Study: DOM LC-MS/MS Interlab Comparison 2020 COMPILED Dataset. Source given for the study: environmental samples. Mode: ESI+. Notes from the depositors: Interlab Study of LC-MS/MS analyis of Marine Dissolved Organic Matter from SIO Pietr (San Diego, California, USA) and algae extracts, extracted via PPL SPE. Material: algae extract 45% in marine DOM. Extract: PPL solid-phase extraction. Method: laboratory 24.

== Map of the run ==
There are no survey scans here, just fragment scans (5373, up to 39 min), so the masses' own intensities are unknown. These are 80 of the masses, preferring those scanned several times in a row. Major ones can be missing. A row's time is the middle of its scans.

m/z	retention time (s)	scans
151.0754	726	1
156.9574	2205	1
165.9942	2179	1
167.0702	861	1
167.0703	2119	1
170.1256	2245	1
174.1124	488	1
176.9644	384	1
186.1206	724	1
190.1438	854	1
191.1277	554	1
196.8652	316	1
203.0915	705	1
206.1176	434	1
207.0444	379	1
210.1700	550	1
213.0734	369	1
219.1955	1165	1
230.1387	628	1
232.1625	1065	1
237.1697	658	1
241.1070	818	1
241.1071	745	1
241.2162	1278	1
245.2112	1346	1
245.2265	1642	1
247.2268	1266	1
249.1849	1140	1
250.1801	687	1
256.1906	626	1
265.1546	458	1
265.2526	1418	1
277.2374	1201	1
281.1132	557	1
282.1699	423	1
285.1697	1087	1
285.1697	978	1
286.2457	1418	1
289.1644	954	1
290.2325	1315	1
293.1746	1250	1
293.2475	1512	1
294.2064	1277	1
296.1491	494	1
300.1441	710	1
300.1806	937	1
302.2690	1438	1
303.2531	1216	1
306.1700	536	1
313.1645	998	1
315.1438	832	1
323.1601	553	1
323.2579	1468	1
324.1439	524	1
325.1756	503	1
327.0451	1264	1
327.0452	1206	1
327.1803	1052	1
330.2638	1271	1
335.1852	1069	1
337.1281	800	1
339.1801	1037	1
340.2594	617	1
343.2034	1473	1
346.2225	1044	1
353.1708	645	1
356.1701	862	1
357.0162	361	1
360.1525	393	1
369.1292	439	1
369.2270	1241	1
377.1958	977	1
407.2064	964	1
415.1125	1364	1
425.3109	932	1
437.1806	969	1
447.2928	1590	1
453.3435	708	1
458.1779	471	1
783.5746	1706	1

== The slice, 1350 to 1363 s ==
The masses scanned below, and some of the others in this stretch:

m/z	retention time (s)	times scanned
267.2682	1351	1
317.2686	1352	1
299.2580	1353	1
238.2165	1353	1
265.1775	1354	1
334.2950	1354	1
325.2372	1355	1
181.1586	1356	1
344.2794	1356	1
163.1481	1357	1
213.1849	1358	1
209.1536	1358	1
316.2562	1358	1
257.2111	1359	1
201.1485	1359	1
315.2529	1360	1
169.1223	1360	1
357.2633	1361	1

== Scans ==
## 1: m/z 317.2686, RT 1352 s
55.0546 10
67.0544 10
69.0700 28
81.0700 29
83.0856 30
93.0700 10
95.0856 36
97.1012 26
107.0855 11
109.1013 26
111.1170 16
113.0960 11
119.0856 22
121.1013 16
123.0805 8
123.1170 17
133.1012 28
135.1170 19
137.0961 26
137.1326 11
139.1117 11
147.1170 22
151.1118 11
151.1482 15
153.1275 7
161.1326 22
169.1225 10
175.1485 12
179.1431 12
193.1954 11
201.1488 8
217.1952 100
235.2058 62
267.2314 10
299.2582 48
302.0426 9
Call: Ion C18H37O4+, likely [M+H]+ of C18H36O4; structure open. Likely class: Fatty Acyls.
Peaks:
299.2582 C18H35O3+ (H2O lost)
267.2314 C17H31O2+
235.2058 C16H27O+
217.1952 C16H25+
201.1488 C11H21O3+
169.1225 C10H17O2+
161.1326 C12H17+
153.1275 C10H17O+
151.1482 C11H19+
151.1118 C10H15O+
147.1170 C11H15+
139.1117 C9H15O+
137.1326 C10H17+
137.0961 C9H13O+
135.1170 C10H15+
133.1012 C10H13+
123.1170 C9H15+
123.0805 C8H11O+
121.1013 C9H13+
119.0856 C9H11+
113.0960 C7H13O+
111.1170 C8H15+
109.1013 C8H13+
107.0855 C8H11+
97.1012 C7H13+
95.0856 C7H11+
93.0700 C7H9+
83.0856 C6H11+
81.0700 C6H9+
69.0700 C5H9+
67.0544 C5H7+
55.0546 C4H7+

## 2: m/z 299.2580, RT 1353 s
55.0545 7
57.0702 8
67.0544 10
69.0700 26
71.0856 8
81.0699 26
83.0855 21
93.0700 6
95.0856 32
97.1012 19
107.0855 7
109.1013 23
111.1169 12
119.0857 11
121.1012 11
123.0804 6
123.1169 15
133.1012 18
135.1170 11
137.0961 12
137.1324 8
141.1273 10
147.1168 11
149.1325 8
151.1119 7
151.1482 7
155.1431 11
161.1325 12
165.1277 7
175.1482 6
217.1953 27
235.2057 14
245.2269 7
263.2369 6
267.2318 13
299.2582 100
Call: Appears at about the same time as scan 1, and the two masses fit one molecule, C18H36O4, as [M+H]+ there and [M+H-H2O]+ here. So this ion is probably C18H35O3+.
Peaks:
299.2582 precursor
267.2318 C17H31O2+ (CH4O lost)
263.2369 C18H31O+ (2 H2O lost)
245.2269 C18H29+ (3 H2O lost)
235.2057 C16H27O+
217.1953 C16H25+
161.1325 C12H17+
155.1431 C10H19O+
151.1482 C11H19+
151.1119 C10H15O+
149.1325 C11H17+
147.1168 C11H15+
141.1273 C9H17O+
137.1324 C10H17+
137.0961 C9H13O+
135.1170 C10H15+
133.1012 C10H13+
123.1169 C9H15+
123.0804 C8H11O+
121.1012 C9H13+
119.0857 C9H11+
111.1169 C8H15+
109.1013 C8H13+
107.0855 C8H11+
97.1012 C7H13+
95.0856 C7H11+
93.0700 C7H9+
83.0855 C6H11+
81.0699 C6H9+
71.0856 C5H11+
69.0700 C5H9+
67.0544 C5H7+
57.0702 C4H9+
55.0545 C4H7+

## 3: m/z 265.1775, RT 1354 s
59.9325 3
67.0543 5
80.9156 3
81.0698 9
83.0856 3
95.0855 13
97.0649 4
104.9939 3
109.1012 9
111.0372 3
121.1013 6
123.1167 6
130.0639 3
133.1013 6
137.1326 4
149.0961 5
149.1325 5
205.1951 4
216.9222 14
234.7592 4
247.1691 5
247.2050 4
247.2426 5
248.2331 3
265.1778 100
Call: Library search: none. No confident formula. Low-mass fragments fit 137.1326 C10H17+, 123.1167 C9H15+, 109.1012 C8H13+, 97.0649 C6H9O+, 95.0855 C7H11+, 83.0856 C6H11+, 81.0698 C6H9+, 67.0543 C5H7+.

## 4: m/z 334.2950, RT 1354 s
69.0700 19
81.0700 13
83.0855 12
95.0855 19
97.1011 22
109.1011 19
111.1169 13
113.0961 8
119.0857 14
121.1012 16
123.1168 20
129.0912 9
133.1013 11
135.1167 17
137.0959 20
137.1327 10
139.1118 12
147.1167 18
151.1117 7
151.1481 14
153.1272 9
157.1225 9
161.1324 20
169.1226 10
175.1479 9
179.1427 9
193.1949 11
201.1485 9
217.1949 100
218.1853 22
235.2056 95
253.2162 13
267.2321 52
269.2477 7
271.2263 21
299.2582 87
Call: Elutes with scan 1, and the two masses fit one molecule, C18H36O4, as [M+H]+ there and [M+NH4]+ here. [M+NH4]+ of C18H36O4; a weak lead is methyl 10-hydroxy-9-methoxyhexadecanoate, CCCCCCC(O)C(CCCCCCCC(=O)OC)OC or something close to it. Likely class: Fatty Acyls.
Peaks:
299.2582 C18H35O3+ (H2O + NH3 lost)
271.2263 C16H31O3+
269.2477 C17H33O2+
267.2321 C17H31O2+
253.2162 C16H29O2+
235.2056 C16H27O+
217.1949 C16H25+
179.1427 C12H19O+
175.1479 C13H19+
169.1226 C10H17O2+
161.1324 C12H17+
157.1225 C9H17O2+
153.1272 C10H17O+
151.1481 C11H19+
151.1117 C10H15O+
147.1167 C11H15+
139.1118 C9H15O+
137.1327 C10H17+
137.0959 C9H13O+
135.1167 C10H15+
133.1013 C10H13+
129.0912 C7H13O2+
123.1168 C9H15+
121.1012 C9H13+
119.0857 C9H11+
113.0961 C7H13O+
111.1169 C8H15+
109.1011 C8H13+
97.1011 C7H13+
95.0855 C7H11+
83.0855 C6H11+
81.0700 C6H9+
69.0700 C5H9+
Candidates for C18H36O4 [M+NH4]+, with the chance of each:
methyl 10-hydroxy-9-methoxyhexadecanoate, CCCCCCC(O)C(CCCCCCCC(=O)OC)OC, p=27%
none of these, p=73%

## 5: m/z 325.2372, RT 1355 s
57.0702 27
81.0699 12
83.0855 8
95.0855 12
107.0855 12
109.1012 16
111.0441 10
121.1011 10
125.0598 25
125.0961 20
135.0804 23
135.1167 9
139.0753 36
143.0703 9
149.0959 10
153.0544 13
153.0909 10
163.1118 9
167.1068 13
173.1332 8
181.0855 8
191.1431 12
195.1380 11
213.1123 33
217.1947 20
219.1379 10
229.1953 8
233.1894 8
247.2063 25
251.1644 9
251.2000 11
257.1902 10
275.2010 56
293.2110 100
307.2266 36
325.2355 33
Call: Ion C19H33O4+, likely [M+H]+ of C19H32O4; structure open.
Peaks:
325.2355 precursor
307.2266 C19H31O3+ (H2O lost)
293.2110 C18H29O3+ (CH4O lost)
275.2010 C18H27O2+
257.1902 C18H25O+
251.2000 C16H27O2+ (C3H6O2 lost)
251.1644 C15H23O3+ (C4H10O lost)
247.2063 C17H27O+ (C2H6O3 lost)
233.1894 C16H25O+ (C3H8O3 lost)
229.1953 C17H25+
217.1947 C16H25+
213.1123 C11H17O4+
195.1380 C12H19O2+
191.1431 C13H19O+
181.0855 C10H13O3+
173.1332 C13H17+
167.1068 C10H15O2+
163.1118 C11H15O+
153.0909 C9H13O2+
153.0544 C8H9O3+
149.0959 C10H13O+
143.0703 C7H11O3+
139.0753 C8H11O2+
135.1167 C10H15+
135.0804 C9H11O+
125.0961 C8H13O+
125.0598 C7H9O2+
121.1011 C9H13+
111.0441 C6H7O2+
109.1012 C8H13+
107.0855 C8H11+
95.0855 C7H11+
83.0855 C6H11+
81.0699 C6H9+
57.0702 C4H9+

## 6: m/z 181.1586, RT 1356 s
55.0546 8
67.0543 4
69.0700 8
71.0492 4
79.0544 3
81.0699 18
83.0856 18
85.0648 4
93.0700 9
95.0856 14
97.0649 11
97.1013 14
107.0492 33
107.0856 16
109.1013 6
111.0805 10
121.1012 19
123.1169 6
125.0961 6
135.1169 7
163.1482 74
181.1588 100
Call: Composition C12H21O+; not identified further.
Peaks:
181.1588 precursor
163.1482 C12H19+ (H2O lost)
135.1169 C10H15+ (C2H6O lost)
125.0961 C8H13O+ (C4H8 lost)
123.1169 C9H15+ (C3H6O lost)
121.1012 C9H13+ (C3H8O lost)
111.0805 C7H11O+ (C5H10 lost)
109.1013 C8H13+ (C4H8O lost)
107.0856 C8H11+ (C4H10O lost)
97.1013 C7H13+ (C5H8O lost)
97.0649 C6H9O+ (C6H12 lost)
95.0856 C7H11+ (C5H10O lost)
93.0700 C7H9+ (C5H12O lost)
85.0648 C5H9O+ (C7H12 lost)
83.0856 C6H11+ (C6H10O lost)
81.0699 C6H9+
79.0544 C6H7+
71.0492 C4H7O+
69.0700 C5H9+
67.0543 C5H7+
55.0546 C4H7+

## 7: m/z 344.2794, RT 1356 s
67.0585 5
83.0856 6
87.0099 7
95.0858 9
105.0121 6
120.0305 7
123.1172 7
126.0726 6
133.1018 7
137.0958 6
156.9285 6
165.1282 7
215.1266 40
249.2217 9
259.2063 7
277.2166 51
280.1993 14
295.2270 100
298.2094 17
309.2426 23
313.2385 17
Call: Ion C19H38NO4+, likely [M+NH4]+ of C19H34O4; structure open.
Peaks:
313.2385 C18H33O4+ (CH5N lost)
309.2426 C19H33O3+ (H2O + NH3 lost)
295.2270 C18H31O3+
277.2166 C18H29O2+
259.2063 C18H27O+
249.2217 C17H29O+
165.1282 C11H17O+
137.0958 C9H13O+
133.1018 C10H13+
123.1172 C9H15+
95.0858 C7H11+
83.0856 C6H11+

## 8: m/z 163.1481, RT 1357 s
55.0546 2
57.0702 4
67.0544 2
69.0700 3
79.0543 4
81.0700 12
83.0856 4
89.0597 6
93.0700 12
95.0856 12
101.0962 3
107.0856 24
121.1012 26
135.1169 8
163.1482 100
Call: Composition C12H19+; not identified further.
Peaks:
163.1482 precursor
135.1169 C10H15+ (C2H4 lost)
121.1012 C9H13+ (C3H6 lost)
107.0856 C8H11+ (C4H8 lost)
95.0856 C7H11+ (C5H8 lost)
93.0700 C7H9+ (C5H10 lost)
83.0856 C6H11+ (C6H8 lost)
81.0700 C6H9+ (C6H10 lost)
79.0543 C6H7+ (C6H12 lost)
69.0700 C5H9+ (C7H10 lost)
67.0544 C5H7+ (C7H12 lost)
57.0702 C4H9+
55.0546 C4H7+

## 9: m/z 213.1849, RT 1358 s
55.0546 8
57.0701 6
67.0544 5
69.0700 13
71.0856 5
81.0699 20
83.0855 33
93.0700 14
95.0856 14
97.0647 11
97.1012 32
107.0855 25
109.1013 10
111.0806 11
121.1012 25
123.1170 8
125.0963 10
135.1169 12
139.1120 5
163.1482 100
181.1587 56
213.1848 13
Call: Composition C13H25O2+; not identified further.
Peaks:
213.1848 precursor
181.1587 C12H21O+ (CH4O lost)
163.1482 C12H19+
139.1120 C9H15O+ (C4H10O lost)
135.1169 C10H15+
125.0963 C8H13O+ (C5H12O lost)
123.1170 C9H15+ (C4H10O2 lost)
111.0806 C7H11O+
109.1013 C8H13+
107.0855 C8H11+
97.1012 C7H13+
97.0647 C6H9O+
95.0856 C7H11+
93.0700 C7H9+
83.0855 C6H11+
81.0699 C6H9+
71.0856 C5H11+
69.0700 C5H9+
67.0544 C5H7+
57.0701 C4H9+
55.0546 C4H7+

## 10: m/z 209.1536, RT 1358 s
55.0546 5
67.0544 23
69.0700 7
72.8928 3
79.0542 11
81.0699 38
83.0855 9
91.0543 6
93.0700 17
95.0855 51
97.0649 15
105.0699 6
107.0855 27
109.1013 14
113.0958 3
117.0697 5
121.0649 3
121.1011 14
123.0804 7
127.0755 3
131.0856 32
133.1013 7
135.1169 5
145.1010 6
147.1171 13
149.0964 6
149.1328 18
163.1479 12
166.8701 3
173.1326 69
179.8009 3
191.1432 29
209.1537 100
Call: Composition C13H21O2+; not identified further.
Peaks:
209.1537 precursor
191.1432 C13H19O+ (H2O lost)
173.1326 C13H17+ (2 H2O lost)
163.1479 C12H19+ (CH2O2 lost)
149.1328 C11H17+ (C2H4O2 lost)
149.0964 C10H13O+ (C3H8O lost)
147.1171 C11H15+ (C2H6O2 lost)
145.1010 C11H13+
135.1169 C10H15+ (C3H6O2 lost)
133.1013 C10H13+ (C3H8O2 lost)
131.0856 C10H11+
127.0755 C7H11O2+ (C6H10 lost)
123.0804 C8H11O+ (C5H10O lost)
121.1011 C9H13+ (C4H8O2 lost)
121.0649 C8H9O+ (C5H12O lost)
113.0958 C7H13O+ (C6H8O lost)
109.1013 C8H13+
107.0855 C8H11+
105.0699 C8H9+
97.0649 C6H9O+
95.0855 C7H11+
93.0700 C7H9+
91.0543 C7H7+
83.0855 C6H11+
81.0699 C6H9+
79.0542 C6H7+
69.0700 C5H9+
67.0544 C5H7+
55.0546 C4H7+

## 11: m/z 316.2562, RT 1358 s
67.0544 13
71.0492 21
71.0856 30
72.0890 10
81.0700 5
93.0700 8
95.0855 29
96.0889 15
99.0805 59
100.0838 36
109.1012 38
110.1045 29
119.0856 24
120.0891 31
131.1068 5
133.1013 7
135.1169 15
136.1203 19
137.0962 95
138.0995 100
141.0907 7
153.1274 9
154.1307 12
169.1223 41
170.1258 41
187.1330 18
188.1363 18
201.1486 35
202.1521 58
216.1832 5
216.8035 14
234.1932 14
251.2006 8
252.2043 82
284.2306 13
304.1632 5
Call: Composition C18H35O4+; not identified further. What was isolated is the M+1 isotope of that ion.

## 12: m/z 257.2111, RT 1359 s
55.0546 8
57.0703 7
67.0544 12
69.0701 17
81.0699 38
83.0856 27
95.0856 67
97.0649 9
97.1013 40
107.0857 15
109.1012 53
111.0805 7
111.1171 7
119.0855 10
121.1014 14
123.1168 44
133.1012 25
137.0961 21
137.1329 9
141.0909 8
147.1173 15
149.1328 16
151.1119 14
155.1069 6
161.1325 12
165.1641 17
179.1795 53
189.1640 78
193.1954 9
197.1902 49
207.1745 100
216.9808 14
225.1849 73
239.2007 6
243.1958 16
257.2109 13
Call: Composition C15H29O3+; not identified further.
Peaks:
257.2109 precursor
243.1958 C14H27O3+ (CH2 lost)
239.2007 C15H27O2+ (H2O lost)
225.1849 C14H25O2+ (CH4O lost)
207.1745 C14H23O+
197.1902 C13H25O+ (C2H4O2 lost)
193.1954 C14H25+ (CH2O2 + H2O lost)
189.1640 C14H21+
179.1795 C13H23+ (C2H6O3 lost)
165.1641 C12H21+ (C3H8O3 lost)
161.1325 C12H17+
155.1069 C9H15O2+
141.0909 C8H13O2+
137.1329 C10H17+
137.0961 C9H13O+
133.1012 C10H13+
123.1168 C9H15+
121.1014 C9H13+
119.0855 C9H11+
111.1171 C8H15+
111.0805 C7H11O+
109.1012 C8H13+
107.0857 C8H11+
97.1013 C7H13+
97.0649 C6H9O+
95.0856 C7H11+
83.0856 C6H11+
81.0699 C6H9+
69.0701 C5H9+
67.0544 C5H7+
57.0703 C4H9+
55.0546 C4H7+

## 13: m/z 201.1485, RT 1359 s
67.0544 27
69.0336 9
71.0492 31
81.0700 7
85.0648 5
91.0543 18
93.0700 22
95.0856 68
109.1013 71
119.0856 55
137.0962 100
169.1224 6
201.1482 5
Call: Composition C11H21O3+; not identified further.
Peaks:
201.1482 precursor
169.1224 C10H17O2+ (CH4O lost)
137.0962 C9H13O+
119.0856 C9H11+
109.1013 C8H13+ (C3H8O3 lost)
95.0856 C7H11+
93.0700 C7H9+
91.0543 C7H7+
85.0648 C5H9O+
81.0700 C6H9+
71.0492 C4H7O+
69.0336 C4H5O+
67.0544 C5H7+

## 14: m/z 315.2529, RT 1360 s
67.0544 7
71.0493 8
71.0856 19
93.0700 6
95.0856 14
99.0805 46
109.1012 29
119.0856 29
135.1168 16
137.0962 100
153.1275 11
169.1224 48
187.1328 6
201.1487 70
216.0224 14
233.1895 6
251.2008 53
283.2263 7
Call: Ion C18H35O4+, likely [M+H]+ of C18H34O4; structure open.
Peaks:
283.2263 C17H31O3+ (CH4O lost)
251.2008 C16H27O2+
233.1895 C16H25O+
201.1487 C11H21O3+
187.1328 C10H19O3+
169.1224 C10H17O2+
153.1275 C10H17O+
137.0962 C9H13O+
135.1168 C10H15+
119.0856 C9H11+
109.1012 C8H13+
99.0805 C6H11O+
95.0856 C7H11+
93.0700 C7H9+
71.0856 C5H11+
71.0493 C4H7O+
67.0544 C5H7+

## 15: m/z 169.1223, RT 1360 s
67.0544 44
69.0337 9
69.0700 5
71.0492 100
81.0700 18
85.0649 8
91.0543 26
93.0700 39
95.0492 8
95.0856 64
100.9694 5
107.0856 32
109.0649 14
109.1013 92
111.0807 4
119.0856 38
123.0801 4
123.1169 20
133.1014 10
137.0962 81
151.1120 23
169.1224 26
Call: Composition C10H17O2+; not identified further.
Peaks:
169.1224 precursor
151.1120 C10H15O+ (H2O lost)
137.0962 C9H13O+ (CH4O lost)
133.1014 C10H13+ (2 H2O lost)
123.1169 C9H15+ (CH2O2 lost)
123.0801 C8H11O+ (C2H6O lost)
119.0856 C9H11+
111.0807 C7H11O+ (C3H6O lost)
109.1013 C8H13+ (C2H4O2 lost)
109.0649 C7H9O+ (C3H8O lost)
107.0856 C8H11+ (C2H6O2 lost)
95.0856 C7H11+ (C3H6O2 lost)
95.0492 C6H7O+ (C4H10O lost)
93.0700 C7H9+ (C3H8O2 lost)
91.0543 C7H7+
85.0649 C5H9O+ (C5H8O lost)
81.0700 C6H9+ (C4H8O2 lost)
71.0492 C4H7O+ (C6H10O lost)
69.0700 C5H9+
69.0337 C4H5O+
67.0544 C5H7+

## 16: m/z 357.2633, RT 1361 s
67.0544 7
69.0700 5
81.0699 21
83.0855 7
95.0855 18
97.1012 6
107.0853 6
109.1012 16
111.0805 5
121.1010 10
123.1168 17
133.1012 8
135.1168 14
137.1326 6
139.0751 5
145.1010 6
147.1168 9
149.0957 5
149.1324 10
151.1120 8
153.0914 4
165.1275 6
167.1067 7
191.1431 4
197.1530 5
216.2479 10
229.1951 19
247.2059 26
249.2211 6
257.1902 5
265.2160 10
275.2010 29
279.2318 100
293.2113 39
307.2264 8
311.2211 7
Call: Ion C20H37O5+, likely [M+H]+ of C20H36O5; structure open.
Peaks:
311.2211 C18H31O4+ (C2H6O lost)
307.2264 C19H31O3+
293.2113 C18H29O3+
279.2318 C18H31O2+ (C2H6O3 lost)
275.2010 C18H27O2+
265.2160 C17H29O2+ (C3H8O3 lost)
257.1902 C18H25O+
249.2211 C17H29O+
247.2059 C17H27O+
229.1951 C17H25+
197.1530 C12H21O2+
191.1431 C13H19O+
167.1067 C10H15O2+
165.1275 C11H17O+
153.0914 C9H13O2+
151.1120 C10H15O+
149.1324 C11H17+
149.0957 C10H13O+
147.1168 C11H15+
145.1010 C11H13+
139.0751 C8H11O2+
137.1326 C10H17+
135.1168 C10H15+
133.1012 C10H13+
123.1168 C9H15+
121.1010 C9H13+
111.0805 C7H11O+
109.1012 C8H13+
107.0853 C8H11+
97.1012 C7H13+
95.0855 C7H11+
83.0855 C6H11+
81.0699 C6H9+
69.0700 C5H9+
67.0544 C5H7+

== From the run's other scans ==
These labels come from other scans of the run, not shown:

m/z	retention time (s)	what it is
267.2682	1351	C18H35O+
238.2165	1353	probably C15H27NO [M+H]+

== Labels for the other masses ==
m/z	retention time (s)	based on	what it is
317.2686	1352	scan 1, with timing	probably [M+H]+ of the molecule that gives 334.2950 (tentatively methyl 10-hydroxy-9-methoxyhexadecanoate or an isomer)
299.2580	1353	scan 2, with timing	probably [M+H-H2O]+ of the molecule that gives 334.2950 (tentatively methyl 10-hydroxy-9-methoxyhexadecanoate or an isomer)
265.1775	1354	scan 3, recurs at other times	no label (perhaps background, or a peak's tail)
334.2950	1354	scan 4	tentatively methyl 10-hydroxy-9-methoxyhexadecanoate or an isomer, C18H36O4 [M+NH4]+
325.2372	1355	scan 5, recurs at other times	probably C19H32O4 [M+H]+ (perhaps background, or a peak's tail)
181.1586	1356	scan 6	C12H21O+
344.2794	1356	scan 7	probably C19H34O4 [M+NH4]+
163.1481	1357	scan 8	C12H19+
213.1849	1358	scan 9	C13H25O2+
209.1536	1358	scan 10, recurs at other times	C13H21O2+ (perhaps background, or a peak's tail)
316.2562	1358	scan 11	perhaps an isotope peak of C18H35O4+
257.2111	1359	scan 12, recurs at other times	C15H29O3+ (perhaps background, or a peak's tail)
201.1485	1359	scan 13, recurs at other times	C11H21O3+ (perhaps background, or a peak's tail)
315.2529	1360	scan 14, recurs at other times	probably C18H34O4 [M+H]+ (perhaps background, or a peak's tail)
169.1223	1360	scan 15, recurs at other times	C10H17O2+ (perhaps background, or a peak's tail)
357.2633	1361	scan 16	probably C20H36O5 [M+H]+

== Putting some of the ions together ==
- At 1354 s, 3 masses probably come from one molecule, tentatively methyl 10-hydroxy-9-methoxyhexadecanoate or an isomer (C18H36O4): 334.2950 [M+NH4]+, 317.2686 [M+H]+ and 299.2580 [M+H-H2O]+.